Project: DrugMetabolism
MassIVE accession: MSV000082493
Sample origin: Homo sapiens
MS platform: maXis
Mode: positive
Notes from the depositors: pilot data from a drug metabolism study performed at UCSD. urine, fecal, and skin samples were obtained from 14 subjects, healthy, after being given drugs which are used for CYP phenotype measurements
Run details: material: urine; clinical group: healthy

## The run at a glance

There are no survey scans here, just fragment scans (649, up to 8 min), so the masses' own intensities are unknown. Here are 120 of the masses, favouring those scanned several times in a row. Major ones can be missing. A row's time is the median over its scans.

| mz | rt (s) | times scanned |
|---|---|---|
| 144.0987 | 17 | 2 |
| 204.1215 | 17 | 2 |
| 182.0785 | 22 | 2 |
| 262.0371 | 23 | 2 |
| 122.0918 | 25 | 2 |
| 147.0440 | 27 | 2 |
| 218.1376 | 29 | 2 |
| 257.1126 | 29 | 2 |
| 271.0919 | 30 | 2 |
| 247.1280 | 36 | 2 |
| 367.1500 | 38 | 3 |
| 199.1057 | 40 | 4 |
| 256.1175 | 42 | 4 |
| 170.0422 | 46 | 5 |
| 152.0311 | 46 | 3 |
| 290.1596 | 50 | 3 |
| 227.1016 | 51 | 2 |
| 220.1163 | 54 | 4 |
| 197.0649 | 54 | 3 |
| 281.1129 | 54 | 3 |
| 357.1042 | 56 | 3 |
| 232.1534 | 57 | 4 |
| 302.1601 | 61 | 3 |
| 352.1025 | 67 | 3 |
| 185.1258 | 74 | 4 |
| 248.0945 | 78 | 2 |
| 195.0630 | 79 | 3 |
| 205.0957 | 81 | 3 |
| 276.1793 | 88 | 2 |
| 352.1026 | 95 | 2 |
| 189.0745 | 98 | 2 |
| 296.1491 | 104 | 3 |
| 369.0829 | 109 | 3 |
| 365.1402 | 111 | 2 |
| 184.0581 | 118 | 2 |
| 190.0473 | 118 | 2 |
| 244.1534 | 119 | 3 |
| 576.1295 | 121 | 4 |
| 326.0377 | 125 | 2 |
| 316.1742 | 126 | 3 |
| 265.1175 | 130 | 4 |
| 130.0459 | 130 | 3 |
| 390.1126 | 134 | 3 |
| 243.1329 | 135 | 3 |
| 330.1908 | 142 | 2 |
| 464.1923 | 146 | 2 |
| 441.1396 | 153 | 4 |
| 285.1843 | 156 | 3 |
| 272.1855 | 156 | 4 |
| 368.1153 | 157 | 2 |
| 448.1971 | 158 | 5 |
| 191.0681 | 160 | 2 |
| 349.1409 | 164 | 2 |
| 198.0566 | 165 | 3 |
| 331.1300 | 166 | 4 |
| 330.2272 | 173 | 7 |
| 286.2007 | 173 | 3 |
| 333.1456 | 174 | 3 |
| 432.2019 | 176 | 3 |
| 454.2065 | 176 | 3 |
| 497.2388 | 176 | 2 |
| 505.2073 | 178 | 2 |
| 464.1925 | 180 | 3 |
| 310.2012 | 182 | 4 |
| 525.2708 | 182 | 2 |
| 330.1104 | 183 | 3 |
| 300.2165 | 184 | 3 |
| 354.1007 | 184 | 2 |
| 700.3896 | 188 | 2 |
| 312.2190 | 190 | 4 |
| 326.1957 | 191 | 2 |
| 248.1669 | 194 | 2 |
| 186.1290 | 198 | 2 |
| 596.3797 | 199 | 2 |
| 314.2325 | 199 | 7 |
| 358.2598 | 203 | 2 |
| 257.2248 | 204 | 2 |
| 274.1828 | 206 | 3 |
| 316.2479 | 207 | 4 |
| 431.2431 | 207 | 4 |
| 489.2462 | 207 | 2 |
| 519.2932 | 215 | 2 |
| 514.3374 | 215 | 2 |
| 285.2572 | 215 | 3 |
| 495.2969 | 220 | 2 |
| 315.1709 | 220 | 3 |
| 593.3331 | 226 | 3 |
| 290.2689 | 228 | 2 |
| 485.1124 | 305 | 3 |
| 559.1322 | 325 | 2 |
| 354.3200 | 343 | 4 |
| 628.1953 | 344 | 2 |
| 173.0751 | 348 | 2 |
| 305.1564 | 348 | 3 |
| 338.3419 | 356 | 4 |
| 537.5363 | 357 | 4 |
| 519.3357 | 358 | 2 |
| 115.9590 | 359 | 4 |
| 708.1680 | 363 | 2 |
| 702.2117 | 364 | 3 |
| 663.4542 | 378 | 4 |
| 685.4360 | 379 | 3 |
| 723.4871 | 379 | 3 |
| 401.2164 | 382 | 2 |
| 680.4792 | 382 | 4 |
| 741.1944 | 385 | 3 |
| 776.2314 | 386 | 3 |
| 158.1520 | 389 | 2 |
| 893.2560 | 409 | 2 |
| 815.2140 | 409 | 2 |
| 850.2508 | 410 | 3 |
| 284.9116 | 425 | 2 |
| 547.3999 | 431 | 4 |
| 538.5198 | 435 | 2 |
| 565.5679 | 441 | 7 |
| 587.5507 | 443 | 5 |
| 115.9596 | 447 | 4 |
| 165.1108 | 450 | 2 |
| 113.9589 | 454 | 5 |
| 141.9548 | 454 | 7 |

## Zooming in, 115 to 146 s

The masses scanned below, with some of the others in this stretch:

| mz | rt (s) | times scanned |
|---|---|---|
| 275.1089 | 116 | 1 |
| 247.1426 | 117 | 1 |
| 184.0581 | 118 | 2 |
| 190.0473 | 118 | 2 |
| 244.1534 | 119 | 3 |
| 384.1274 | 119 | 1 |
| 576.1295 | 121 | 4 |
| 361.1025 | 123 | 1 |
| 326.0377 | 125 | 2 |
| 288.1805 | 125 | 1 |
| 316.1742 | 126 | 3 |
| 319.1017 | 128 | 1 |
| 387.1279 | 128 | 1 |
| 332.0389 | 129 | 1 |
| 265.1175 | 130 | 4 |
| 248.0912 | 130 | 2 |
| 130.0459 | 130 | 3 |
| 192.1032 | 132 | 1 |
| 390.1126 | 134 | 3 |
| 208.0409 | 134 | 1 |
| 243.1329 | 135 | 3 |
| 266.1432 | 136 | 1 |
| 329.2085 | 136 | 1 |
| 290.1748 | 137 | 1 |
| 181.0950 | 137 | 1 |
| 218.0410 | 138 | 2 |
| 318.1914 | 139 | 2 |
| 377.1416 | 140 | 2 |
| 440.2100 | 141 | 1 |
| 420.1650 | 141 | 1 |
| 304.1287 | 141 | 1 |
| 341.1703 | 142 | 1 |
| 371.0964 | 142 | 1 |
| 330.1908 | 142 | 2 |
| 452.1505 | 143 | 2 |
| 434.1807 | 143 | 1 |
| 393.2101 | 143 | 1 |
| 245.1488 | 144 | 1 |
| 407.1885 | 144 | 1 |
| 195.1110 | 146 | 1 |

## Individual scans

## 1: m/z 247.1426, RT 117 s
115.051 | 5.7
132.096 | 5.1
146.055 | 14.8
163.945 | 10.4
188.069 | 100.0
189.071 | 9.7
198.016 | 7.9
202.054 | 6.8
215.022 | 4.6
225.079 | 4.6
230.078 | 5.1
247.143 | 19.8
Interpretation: Neutral losses: C3H9N to 188.069. Tentative composition C14H19N2O2+. A better scan would help confirm this. (p = 0.88)

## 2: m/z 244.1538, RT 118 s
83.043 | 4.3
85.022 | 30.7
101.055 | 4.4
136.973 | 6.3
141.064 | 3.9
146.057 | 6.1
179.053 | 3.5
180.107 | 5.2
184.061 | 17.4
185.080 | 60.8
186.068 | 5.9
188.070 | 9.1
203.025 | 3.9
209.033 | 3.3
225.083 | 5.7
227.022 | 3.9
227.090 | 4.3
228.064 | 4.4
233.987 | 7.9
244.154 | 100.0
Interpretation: Neutral losses: C3H9N to 185.080. Composition C12H22NO4+; not identified further. A better scan would help confirm this.

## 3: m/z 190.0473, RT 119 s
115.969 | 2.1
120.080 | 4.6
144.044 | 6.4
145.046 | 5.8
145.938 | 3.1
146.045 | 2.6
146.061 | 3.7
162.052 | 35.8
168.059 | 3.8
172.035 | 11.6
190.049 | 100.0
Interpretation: Neutral losses: H2O to 172.035, CO to 162.052. Formula: undetermined. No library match.

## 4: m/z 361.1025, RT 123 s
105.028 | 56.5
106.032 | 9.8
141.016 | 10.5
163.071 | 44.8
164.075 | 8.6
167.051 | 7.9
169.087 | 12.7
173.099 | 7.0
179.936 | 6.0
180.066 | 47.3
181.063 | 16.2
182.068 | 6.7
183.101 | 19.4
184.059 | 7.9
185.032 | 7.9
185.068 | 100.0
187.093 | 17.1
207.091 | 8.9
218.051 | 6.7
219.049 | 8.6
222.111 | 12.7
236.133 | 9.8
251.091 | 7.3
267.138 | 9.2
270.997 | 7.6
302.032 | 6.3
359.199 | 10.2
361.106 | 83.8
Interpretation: Neutral losses: C6H8O6 to 185.068. Formula: undetermined. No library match.

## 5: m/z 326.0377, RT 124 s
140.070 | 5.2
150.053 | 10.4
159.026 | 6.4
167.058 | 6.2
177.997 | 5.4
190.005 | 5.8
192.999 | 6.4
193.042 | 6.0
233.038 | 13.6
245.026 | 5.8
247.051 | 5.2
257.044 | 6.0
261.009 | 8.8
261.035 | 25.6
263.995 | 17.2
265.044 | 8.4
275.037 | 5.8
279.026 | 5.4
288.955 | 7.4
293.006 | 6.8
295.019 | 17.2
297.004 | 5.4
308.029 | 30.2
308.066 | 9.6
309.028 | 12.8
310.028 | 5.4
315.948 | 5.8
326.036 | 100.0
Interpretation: Fragments: 308.029 C11H10N5O2S2+, 261.009 C7H9N4O3S2+. Likely Urothion, CSc1c(C(O)CO)sc2nc3nc(N)[nH]c(=O)c3nc12 (C11H11N5O3S2, [M+H]+).

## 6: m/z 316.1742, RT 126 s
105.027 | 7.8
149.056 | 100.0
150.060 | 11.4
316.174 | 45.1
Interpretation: Tentative composition C15H26NO6+. Much of the strong signal is not assigned to this ion.

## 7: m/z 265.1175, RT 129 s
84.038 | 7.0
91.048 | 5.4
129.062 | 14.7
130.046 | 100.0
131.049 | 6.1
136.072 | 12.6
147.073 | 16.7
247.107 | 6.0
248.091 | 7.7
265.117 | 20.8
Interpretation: Fragments: 248.091 C13H14NO4+, 247.107 C13H15N2O3+. [M+H]+ of C13H16N2O4: Phenylacetylglutamine, NC(=O)CCC(NC(=O)Cc1ccccc1)C(=O)O. Much of the strong signal is not assigned to this ion.

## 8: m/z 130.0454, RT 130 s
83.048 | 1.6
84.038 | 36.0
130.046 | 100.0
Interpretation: Tentative composition C6H6F2N+. A better scan would help confirm this. (p = 0.79)

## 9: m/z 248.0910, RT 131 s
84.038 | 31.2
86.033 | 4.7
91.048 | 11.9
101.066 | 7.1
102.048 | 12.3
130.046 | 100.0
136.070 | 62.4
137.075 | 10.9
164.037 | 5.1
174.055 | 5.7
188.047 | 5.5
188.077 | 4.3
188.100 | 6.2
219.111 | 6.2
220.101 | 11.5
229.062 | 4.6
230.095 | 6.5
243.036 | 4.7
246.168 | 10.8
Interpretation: Appears at about the same time as scan 7, and the two masses fit one molecule, C13H16N2O4, as [M+H]+ there and [M+H-NH3]+ here. So this ion is probably C13H14NO4+.

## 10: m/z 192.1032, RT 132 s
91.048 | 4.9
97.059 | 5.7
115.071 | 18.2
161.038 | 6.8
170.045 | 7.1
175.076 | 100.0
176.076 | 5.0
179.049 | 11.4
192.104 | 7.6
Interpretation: Neutral losses: NH3 to 175.076. Tentative composition C8H18NO2S+. (p = 0.72)

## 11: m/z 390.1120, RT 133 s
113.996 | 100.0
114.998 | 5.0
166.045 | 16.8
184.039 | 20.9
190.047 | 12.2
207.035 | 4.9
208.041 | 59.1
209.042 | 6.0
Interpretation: Assigned product ions: 208.041 C10H10NO2S+, 166.045 C3H8N3O5+. Composition C18H20N3O5S+; not identified further. (p = 1.00) Likely class: Lactams.

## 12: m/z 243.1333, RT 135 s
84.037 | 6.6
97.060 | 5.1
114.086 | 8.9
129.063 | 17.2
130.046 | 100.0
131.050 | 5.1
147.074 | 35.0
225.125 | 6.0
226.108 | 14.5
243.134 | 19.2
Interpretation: Neutral losses: NH3 to 226.108. Ion C11H19N2O4+, likely [M+H]+ of C11H18N2O4; structure open. Much of the strong signal is not assigned to this ion.

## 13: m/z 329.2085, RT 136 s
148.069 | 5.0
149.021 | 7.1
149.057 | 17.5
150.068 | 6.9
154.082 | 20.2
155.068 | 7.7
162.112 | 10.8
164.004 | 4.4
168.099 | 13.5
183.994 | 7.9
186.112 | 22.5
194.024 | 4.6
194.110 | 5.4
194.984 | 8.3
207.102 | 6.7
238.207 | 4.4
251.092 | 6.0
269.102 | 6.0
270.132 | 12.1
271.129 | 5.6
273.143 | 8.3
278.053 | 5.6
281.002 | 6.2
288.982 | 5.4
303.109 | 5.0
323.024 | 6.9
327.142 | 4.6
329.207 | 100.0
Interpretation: Neutral losses: C4H8 to 273.143, C3H9N to 270.132. Tentative composition C16H29N2O5+. A better scan would help confirm this.

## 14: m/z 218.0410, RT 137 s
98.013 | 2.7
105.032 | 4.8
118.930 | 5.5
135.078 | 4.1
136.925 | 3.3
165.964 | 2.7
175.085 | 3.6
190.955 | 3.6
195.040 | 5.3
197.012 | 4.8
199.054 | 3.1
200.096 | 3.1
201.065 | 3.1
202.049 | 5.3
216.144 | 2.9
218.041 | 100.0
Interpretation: Tentative composition C9H9NNaO4+. Another ion of the same compound would help confirm this.

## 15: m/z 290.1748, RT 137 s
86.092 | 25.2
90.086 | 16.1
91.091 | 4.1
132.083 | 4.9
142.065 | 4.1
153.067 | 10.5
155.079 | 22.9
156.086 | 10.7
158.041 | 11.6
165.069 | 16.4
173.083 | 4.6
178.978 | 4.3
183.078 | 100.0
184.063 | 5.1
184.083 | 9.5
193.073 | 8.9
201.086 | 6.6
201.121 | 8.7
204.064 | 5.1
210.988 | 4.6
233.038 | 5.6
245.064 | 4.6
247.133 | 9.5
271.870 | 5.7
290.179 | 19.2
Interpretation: Fragments: 247.133 C15H19O3+, 204.064 C11H10NO3+, 142.065 C10H8N+. Tentative composition C17H24NO3+. Much of the strong signal is not assigned to this ion.

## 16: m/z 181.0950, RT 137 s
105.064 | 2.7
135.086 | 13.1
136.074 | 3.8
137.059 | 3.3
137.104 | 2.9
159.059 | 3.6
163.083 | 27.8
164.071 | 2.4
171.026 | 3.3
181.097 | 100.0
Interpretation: Neutral losses: H2O to 163.083, CO2 to 137.104, CH3NO to 136.074. Tentative composition C9H13N2O2+. May be an in-source fragment.

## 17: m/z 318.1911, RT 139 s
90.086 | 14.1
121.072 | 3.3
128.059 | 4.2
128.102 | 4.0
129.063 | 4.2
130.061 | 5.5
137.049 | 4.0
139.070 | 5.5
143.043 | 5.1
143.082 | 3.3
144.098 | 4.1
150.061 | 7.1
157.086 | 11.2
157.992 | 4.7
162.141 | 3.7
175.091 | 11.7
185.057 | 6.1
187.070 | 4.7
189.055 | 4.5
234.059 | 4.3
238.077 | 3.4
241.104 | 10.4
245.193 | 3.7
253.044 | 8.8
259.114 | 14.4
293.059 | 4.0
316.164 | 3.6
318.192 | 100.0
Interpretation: Tentative composition C15H28NO6+. A better scan would help confirm this.

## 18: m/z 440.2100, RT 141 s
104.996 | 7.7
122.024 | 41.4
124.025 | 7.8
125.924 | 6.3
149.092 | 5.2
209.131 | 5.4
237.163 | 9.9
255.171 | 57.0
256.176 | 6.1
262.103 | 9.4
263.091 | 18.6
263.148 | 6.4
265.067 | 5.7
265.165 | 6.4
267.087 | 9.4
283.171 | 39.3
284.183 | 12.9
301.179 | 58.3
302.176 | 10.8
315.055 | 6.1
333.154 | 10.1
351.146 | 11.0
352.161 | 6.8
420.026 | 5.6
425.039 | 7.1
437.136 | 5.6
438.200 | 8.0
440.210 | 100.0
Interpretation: Ranked ion formulas (unconfirmed): C22H34NO6S+, score 0.45. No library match.

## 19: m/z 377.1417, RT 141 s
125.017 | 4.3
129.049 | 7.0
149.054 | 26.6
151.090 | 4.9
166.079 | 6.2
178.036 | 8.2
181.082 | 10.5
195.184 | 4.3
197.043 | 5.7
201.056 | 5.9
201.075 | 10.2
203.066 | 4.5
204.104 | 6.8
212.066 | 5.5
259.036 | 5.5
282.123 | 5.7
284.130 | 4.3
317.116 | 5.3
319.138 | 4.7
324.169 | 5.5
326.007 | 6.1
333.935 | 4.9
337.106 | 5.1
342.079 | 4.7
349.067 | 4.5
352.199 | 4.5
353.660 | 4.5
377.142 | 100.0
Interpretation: Tentatively Riboflavin, Cc1cc2nc3c(=O)[nH]c(=O)nc-3n(CC(O)C(O)C(O)CO)c2cc1C (C17H20N4O6, [M+H]+). A better scan would help confirm this. (p = 0.50).
Structure candidates for C17H20N4O6 [M+H]+, most likely first:
Riboflavin, Cc1cc2nc3c(=O)[nH]c(=O)nc-3n(CC(O)C(O)C(O)CO)c2cc1C: 50%
Cc1ccc2c(nc3c(=O)[nH]c(=O)nc-3n2CC(O)C(O)C(O)CO)c1C: 3%
other: 47%

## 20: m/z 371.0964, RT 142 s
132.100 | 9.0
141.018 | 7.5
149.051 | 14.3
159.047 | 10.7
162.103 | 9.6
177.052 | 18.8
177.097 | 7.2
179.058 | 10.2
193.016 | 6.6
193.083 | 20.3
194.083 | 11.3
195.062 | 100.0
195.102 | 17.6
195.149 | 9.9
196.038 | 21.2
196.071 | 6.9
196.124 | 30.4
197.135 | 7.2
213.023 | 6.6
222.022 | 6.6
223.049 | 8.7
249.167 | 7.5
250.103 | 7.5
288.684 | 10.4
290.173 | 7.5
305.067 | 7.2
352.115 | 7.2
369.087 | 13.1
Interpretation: Neutral losses: C6H8O6 to 195.062. Ranked ion formulas (unconfirmed): C13H21N2NaO7P+, score 0.08. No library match.

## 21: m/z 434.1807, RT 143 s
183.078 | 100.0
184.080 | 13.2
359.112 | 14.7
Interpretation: Formula: undetermined. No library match.

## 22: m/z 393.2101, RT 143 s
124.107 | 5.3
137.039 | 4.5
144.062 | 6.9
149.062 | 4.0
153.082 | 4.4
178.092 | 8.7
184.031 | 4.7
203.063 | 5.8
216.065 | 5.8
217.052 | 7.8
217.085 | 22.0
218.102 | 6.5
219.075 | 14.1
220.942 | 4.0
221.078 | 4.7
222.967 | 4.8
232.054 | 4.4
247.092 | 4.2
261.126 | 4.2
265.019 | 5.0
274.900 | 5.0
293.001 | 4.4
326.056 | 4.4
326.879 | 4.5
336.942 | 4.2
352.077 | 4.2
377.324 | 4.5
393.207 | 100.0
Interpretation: Composition C16H34NaO9+; not identified further. Another ion of the same compound would help confirm this.

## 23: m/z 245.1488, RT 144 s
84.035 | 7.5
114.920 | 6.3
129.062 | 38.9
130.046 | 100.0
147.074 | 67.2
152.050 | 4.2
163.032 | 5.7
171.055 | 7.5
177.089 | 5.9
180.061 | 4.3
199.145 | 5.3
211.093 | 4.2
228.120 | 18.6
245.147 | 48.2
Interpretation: Neutral losses: NH3 to 228.120. Peaks explained: 228.120 C11H18NO4+, 199.145 C10H19N2O2+, 147.074 C5H11N2O3+. Composition C11H21N2O4+; not identified further.

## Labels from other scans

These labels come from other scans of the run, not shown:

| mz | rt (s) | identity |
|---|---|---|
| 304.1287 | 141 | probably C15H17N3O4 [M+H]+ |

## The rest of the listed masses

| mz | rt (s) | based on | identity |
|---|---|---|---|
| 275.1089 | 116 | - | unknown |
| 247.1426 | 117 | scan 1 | tentatively C14H19N2O2+ |
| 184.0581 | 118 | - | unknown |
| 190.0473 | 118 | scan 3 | unknown |
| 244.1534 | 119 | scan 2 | probably C12H22NO4+ |
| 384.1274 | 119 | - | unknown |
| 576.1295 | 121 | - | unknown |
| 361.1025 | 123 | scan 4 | unknown |
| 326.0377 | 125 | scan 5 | likely Urothion, C11H11N5O3S2 [M+H]+ |
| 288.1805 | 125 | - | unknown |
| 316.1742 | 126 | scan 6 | tentatively C15H26NO6+ (the spectrum may be mixed) |
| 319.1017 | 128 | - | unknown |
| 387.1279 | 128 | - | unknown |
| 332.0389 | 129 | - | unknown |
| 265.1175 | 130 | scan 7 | likely Phenylacetylglutamine, C13H16N2O4 [M+H]+ (the spectrum may be mixed) |
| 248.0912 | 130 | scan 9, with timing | probably [M+H-NH3]+ of the molecule that gives 265.1175 (likely Phenylacetylglutamine) |
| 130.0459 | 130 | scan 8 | tentatively C6H6F2N+ |
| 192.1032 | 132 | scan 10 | tentatively C8H18NO2S+ |
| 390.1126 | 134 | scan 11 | C18H20N3O5S+ |
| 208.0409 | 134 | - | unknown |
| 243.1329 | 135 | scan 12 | probably C11H18N2O4 [M+H]+ (the spectrum may be mixed) |
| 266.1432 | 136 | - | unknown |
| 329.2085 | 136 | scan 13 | tentatively C16H29N2O5+ |
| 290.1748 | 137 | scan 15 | tentatively C17H24NO3+ (the spectrum may be mixed) |
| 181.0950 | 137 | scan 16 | tentatively C9H13N2O2+ |
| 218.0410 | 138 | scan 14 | tentatively C9H9NNaO4+ |
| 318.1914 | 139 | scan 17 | tentatively C15H28NO6+ |
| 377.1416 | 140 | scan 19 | tentatively Riboflavin, C17H20N4O6 [M+H]+ |
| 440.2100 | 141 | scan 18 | unknown |
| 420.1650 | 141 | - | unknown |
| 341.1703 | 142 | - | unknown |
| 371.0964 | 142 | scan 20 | unknown |
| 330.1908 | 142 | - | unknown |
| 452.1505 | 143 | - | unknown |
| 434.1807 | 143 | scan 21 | unknown |
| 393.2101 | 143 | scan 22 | probably C16H34NaO9+ |
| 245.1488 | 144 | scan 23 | probably C11H21N2O4+ |
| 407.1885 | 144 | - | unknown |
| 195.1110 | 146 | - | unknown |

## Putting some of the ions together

- At 130 s, 2 masses probably come from one molecule, likely Phenylacetylglutamine (C13H16N2O4): 265.1175 [M+H]+ and 248.0912 [M+H-NH3]+.